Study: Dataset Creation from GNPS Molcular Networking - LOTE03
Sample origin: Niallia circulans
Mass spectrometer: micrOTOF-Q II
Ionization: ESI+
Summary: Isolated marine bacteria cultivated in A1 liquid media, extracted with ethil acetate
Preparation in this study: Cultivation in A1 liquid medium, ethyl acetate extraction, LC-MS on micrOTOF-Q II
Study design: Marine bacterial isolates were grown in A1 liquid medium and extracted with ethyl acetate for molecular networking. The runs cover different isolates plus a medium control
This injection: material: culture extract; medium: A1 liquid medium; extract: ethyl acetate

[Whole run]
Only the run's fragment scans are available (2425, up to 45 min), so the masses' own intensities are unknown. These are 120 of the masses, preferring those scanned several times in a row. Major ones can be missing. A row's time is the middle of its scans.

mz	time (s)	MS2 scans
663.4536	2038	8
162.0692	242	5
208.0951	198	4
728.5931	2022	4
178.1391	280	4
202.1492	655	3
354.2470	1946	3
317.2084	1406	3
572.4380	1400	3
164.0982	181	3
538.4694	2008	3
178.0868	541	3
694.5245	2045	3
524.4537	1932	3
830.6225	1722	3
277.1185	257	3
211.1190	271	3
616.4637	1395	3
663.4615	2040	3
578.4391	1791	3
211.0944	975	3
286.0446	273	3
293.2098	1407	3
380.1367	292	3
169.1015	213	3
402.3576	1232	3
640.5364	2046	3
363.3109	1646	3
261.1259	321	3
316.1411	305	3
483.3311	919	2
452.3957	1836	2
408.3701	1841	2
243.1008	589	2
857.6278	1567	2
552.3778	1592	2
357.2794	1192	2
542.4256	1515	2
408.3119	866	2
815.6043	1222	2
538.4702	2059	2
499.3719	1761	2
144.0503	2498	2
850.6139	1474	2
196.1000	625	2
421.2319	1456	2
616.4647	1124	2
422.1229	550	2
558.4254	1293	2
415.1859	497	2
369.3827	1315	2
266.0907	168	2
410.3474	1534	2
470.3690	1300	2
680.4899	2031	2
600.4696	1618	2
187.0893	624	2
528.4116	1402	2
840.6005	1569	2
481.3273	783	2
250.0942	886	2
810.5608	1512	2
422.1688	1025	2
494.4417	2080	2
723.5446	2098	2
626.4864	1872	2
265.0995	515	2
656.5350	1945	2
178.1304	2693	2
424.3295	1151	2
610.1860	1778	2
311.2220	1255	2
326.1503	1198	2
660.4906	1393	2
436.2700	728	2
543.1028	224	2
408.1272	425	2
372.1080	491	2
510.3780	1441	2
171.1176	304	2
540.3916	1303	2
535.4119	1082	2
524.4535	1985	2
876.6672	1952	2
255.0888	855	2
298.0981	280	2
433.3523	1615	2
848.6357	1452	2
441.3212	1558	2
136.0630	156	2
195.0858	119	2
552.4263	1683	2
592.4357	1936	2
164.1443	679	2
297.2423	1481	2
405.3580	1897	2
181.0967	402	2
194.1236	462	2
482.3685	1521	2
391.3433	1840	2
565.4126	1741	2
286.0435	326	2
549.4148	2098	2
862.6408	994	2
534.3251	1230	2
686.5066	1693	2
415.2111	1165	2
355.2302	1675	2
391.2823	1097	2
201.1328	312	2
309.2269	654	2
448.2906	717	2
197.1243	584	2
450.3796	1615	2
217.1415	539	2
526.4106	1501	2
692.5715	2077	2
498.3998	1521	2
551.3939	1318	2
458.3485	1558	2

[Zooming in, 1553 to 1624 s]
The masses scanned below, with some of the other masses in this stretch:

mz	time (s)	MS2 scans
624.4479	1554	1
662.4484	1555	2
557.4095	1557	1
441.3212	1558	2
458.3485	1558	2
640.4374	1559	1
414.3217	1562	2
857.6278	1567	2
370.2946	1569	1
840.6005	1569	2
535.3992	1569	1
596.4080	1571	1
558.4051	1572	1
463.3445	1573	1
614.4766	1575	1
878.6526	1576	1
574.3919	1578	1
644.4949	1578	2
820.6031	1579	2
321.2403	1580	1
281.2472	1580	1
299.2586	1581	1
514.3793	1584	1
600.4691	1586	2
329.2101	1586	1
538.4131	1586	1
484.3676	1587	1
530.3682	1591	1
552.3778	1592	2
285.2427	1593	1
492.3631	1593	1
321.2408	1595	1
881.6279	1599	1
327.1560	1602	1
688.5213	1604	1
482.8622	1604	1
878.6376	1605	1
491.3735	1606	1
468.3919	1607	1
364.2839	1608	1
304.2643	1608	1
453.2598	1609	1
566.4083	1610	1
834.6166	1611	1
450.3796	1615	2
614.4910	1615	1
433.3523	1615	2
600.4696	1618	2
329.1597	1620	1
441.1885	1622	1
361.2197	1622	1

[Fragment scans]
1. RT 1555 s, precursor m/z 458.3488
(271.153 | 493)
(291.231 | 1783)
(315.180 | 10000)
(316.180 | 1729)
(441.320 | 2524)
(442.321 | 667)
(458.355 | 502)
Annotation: C25H48NO6+; most likely C25H44O6 as [M+NH4]+. No structure assigned.
Peak assignments:
  271.153 = C14H23O5+ loss of C11H25NO
  315.180 = C16H27O6+ loss of C9H21N
  441.320 = C25H45O6+ loss of NH3
Ranked candidates for C25H44O6 [M+NH4]+:
  CCCCCCC(C)(C)c1ccc(OCCOCCOCCOCCOCCO)cc1 (26%)
  CCCCCCCCCc1ccc(OCCOCCOCCOCCOCCO)cc1 (11%)
  CCCCCC(C)(CC)c1ccc(OCCOCCOCCOCCOCCO)cc1 (4%)
  other (59%)

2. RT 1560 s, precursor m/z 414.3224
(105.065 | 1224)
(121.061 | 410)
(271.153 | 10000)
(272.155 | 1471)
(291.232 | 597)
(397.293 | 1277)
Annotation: C23H44NO5+; most likely C23H40O5 as [M+NH4]+. No structure assigned. A better scan would help confirm this.
Peak assignments:
  271.153 = C14H23O5+ loss of C9H21N
  397.293 = C23H41O5+ loss of NH3
Ranked candidates for C23H40O5 [M+NH4]+:
  CCCCCCC(C)(C)c1ccc(OCCOCCOCCOCCO)cc1 (39%)
  nonoxynol 4, CCCCCCCCCc1ccc(OCCOCCOCCOCCO)cc1 (9%)
  other (52%)

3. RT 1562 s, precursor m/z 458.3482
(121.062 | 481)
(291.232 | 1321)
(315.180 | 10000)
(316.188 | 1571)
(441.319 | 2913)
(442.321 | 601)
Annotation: C25H48NO6+; most likely C25H44O6 as [M+NH4]+. No structure assigned.
Peak assignments:
  315.180 = C16H27O6+ loss of C9H21N
  441.319 = C25H45O6+ loss of NH3
Ranked candidates for C25H44O6 [M+NH4]+:
  CCCCCCC(C)(C)c1ccc(OCCOCCOCCOCCOCCO)cc1 (26%)
  CCCCCCCCCc1ccc(OCCOCCOCCOCCOCCO)cc1 (11%)
  CCCCCC(C)(CC)c1ccc(OCCOCCOCCOCCOCCO)cc1 (4%)
  other (59%)

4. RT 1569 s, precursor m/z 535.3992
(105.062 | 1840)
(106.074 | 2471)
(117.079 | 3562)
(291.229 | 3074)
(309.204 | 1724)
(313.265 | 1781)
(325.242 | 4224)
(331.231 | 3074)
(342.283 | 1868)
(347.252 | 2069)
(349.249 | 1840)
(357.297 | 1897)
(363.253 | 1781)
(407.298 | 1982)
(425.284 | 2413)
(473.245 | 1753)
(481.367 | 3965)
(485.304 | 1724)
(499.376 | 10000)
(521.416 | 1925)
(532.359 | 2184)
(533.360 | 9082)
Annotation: Losses from the precursor: 2 H2O to 499.376, 3 H2O to 481.367.

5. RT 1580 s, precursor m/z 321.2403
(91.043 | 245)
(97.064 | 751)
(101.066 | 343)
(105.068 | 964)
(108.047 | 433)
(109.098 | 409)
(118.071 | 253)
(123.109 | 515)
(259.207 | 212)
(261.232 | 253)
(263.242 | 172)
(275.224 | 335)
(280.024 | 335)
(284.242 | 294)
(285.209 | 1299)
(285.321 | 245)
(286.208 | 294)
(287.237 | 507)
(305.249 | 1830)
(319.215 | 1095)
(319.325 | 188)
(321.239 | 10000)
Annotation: Best ion formula, uncertain: C18H34NaO3+. This ion alone may not settle the call.

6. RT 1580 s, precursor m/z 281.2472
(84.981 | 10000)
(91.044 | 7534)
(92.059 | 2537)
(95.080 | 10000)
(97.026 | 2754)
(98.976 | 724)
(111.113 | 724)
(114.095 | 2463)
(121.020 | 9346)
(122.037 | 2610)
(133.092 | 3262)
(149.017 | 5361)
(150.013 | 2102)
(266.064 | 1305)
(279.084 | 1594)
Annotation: Best ion formula, uncertain: C18H33O2+. This ion alone may not settle the call. Some main peaks are unassigned, so the spectrum may be mixed.

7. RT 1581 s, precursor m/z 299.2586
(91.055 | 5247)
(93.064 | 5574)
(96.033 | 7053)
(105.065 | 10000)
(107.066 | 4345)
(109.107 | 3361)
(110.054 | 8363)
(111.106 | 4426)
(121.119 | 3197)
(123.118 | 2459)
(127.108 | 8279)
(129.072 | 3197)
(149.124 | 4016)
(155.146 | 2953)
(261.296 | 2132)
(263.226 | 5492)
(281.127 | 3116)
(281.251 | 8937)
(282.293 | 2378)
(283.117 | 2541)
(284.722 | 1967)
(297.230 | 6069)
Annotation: Best ion formula, uncertain: C18H35O3+. Some main peaks are unassigned, so the spectrum may be mixed.

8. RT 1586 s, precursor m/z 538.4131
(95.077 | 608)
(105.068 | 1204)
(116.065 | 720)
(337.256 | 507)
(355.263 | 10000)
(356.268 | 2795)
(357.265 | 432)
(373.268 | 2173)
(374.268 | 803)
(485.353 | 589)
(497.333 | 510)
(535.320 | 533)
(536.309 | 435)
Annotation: C31H56NO6+; most likely C31H52O6 as [M+NH4]+. No structure assigned. Some main peaks are unassigned, so the spectrum may be mixed.

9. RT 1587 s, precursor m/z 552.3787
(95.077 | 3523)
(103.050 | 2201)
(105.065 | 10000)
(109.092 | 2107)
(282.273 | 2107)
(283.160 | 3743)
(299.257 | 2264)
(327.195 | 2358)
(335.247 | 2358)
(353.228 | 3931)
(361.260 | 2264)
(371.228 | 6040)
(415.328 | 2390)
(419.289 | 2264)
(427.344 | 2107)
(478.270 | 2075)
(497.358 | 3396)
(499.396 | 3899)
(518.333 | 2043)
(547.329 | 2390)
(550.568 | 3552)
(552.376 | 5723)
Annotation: Small ions: 105.065 C3H9N2O2+, 103.050 C3H7N2O2+.

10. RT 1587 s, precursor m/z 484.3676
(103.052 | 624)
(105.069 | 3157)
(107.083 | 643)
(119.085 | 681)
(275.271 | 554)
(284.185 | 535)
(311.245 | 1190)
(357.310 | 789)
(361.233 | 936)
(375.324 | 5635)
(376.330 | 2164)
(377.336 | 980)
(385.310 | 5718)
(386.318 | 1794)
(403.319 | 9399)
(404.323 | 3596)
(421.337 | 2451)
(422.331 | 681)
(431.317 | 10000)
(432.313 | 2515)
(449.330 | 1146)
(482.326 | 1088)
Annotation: Best ion formula, uncertain: C27H50NO6+. A better scan would help confirm this.
Peak assignments:
  119.085 = C9H11+
  284.185 = C15H26NO4+
  375.324 = C25H43O2+ loss of C2H7NO4
  385.310 = C26H41O2+
  403.319 = C26H43O3+
  431.317 = C27H43O4+ loss of 2 H2O + NH3
  432.313 = C26H42NO4+
  449.330 = C27H45O5+ loss of H2O + NH3

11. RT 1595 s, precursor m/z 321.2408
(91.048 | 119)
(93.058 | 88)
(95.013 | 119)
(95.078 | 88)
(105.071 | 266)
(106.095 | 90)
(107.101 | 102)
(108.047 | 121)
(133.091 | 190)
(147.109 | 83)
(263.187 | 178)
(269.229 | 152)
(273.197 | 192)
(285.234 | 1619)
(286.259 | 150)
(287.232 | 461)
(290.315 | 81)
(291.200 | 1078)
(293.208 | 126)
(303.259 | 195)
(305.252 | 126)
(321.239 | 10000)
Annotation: Small ions: 105.071 C8H9+, 95.013 C5H3O2+.

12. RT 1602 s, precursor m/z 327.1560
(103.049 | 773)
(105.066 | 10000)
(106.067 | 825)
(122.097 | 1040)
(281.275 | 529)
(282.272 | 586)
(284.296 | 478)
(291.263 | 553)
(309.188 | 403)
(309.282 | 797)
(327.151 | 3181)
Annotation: Best ion formula, uncertain: C18H24NaO4+. This spectrum alone may not be enough to confirm it. Some main peaks are unassigned, so the spectrum may be mixed.

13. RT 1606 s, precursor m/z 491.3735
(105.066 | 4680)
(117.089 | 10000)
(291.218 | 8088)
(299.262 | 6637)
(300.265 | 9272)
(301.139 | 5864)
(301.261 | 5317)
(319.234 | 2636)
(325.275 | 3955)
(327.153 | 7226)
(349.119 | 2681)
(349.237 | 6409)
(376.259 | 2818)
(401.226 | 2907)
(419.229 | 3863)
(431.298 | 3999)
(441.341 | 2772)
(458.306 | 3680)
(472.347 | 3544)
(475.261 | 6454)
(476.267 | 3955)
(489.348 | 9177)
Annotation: Best ion formula, uncertain: C30H51O5+.

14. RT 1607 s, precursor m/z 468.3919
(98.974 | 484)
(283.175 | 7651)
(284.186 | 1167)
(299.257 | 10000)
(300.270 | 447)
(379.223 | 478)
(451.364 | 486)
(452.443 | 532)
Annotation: Best ion formula, uncertain: C24H54NO7+. Some main peaks are unassigned, so the spectrum may be mixed.

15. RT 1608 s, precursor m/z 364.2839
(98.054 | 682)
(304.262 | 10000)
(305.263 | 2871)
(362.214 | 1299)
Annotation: Best ion formula, uncertain: C22H38NO3+.
Peak assignments:
  304.262 = C20H34NO+ loss of C2H4O2

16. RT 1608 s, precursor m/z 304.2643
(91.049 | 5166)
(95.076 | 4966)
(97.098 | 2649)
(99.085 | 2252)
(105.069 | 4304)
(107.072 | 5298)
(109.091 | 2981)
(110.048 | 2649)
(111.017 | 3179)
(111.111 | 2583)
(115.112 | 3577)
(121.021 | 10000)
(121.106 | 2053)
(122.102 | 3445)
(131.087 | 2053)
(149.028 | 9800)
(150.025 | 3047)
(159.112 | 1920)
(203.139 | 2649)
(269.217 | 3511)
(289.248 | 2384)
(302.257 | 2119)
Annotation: Best ion formula, uncertain: C20H34NO+. Some main peaks are unassigned, so the spectrum may be mixed.

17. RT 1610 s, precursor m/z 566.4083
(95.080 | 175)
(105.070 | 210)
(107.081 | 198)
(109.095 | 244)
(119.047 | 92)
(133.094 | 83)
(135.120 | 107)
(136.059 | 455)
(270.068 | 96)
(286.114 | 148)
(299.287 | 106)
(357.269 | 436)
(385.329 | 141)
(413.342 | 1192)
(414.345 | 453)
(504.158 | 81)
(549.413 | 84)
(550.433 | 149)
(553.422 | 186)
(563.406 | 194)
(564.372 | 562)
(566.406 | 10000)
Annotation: Small ions: 107.081 C3H11N2O2+, 105.070 C8H9+.

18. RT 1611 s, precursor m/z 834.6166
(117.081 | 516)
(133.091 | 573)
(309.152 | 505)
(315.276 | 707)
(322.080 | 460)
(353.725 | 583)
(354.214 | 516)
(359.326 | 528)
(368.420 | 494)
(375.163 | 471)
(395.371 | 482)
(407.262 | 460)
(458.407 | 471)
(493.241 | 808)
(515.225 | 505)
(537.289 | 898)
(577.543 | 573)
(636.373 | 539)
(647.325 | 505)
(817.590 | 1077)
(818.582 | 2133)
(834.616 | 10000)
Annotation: Losses from the precursor: NH3 to 817.590.

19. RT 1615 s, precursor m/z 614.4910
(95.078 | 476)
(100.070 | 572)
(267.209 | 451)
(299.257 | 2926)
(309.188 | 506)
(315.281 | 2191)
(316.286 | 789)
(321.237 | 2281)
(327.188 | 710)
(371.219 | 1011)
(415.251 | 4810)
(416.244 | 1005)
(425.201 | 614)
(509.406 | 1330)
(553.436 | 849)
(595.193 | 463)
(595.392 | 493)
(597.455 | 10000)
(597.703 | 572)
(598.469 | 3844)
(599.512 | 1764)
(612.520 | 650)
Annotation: Candidate ion formulas, none certain: C35H69NO5P+ 0.16.

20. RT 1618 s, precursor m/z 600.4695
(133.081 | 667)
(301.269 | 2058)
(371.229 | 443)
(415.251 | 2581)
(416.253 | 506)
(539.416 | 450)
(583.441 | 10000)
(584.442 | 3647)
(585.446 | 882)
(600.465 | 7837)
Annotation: Ion formula C30H66NO10+; adduct and structure open.
Peak assignments:
  371.229 = C16H35O9+
  539.416 = C28H59O9+ loss of C2H7NO
  583.441 = C30H63O10+ loss of NH3
  600.465 = C30H66NO10+ precursor

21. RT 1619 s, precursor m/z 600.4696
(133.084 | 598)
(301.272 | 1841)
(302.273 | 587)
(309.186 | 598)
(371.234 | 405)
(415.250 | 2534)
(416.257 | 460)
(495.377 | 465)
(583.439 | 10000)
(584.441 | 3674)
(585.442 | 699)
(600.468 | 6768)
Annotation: Ion formula C30H66NO10+; adduct and structure open.
Peak assignments:
  301.272 = C18H37O3+
  583.439 = C30H63O10+ loss of NH3
  600.468 = C30H66NO10+ precursor

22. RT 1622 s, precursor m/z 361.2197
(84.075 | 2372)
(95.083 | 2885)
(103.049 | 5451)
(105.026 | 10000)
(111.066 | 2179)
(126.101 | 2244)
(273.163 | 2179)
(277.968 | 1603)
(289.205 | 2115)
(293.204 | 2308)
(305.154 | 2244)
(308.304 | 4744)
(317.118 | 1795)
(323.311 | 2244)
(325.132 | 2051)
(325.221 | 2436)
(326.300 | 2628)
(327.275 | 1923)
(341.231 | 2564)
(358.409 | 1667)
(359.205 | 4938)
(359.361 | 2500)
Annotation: Small ions: 111.066 C4H7N4+, 103.049 C3H7N2O2+.

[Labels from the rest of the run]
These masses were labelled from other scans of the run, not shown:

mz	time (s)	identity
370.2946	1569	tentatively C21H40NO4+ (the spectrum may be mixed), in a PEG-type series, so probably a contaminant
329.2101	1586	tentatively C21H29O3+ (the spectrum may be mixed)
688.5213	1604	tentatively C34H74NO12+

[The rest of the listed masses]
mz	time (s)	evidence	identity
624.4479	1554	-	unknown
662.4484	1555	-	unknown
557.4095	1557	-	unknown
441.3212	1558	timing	probably [M+H]+ of the molecule that gives 458.3485 (C25H44O6), in a PEG-type series, so probably a contaminant
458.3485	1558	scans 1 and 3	probably C25H44O6 [M+NH4]+, in a PEG-type series, so probably a contaminant
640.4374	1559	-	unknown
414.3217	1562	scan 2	probably C23H40O5 [M+NH4]+, in a PEG-type series, so probably a contaminant
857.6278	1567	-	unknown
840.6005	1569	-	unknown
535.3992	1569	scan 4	unknown
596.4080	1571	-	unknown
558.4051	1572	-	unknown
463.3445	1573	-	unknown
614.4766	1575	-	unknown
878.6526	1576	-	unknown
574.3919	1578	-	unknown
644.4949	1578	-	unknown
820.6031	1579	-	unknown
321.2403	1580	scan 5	tentatively C18H34NaO3+
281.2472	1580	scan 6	tentatively C18H33O2+ (the spectrum may be mixed)
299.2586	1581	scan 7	tentatively C18H35O3+ (the spectrum may be mixed)
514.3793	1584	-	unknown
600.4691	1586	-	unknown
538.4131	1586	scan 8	probably C31H52O6 [M+NH4]+ (the spectrum may be mixed)
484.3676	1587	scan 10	tentatively C27H50NO6+
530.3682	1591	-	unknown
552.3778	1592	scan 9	unknown
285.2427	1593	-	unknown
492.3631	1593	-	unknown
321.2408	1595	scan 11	unknown
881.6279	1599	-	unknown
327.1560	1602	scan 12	tentatively C18H24NaO4+ (the spectrum may be mixed)
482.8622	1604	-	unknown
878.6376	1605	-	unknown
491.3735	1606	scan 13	tentatively C30H51O5+
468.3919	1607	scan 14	tentatively C24H54NO7+ (the spectrum may be mixed)
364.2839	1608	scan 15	tentatively C22H38NO3+
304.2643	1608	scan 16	tentatively C20H34NO+ (the spectrum may be mixed)
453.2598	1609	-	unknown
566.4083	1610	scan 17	unknown
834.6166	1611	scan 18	unknown
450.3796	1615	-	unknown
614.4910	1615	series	likely a PEG-type polymer or detergent, one of a series with steps of C2H4O
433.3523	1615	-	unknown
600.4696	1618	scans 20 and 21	C30H66NO10+
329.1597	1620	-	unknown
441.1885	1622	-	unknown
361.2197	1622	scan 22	unknown

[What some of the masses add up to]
- At 1558 s, 2 masses probably come from one molecule, C25H44O6, in a PEG-type series, so probably a contaminant: 458.3485 [M+NH4]+ and 441.3212 [M+H]+.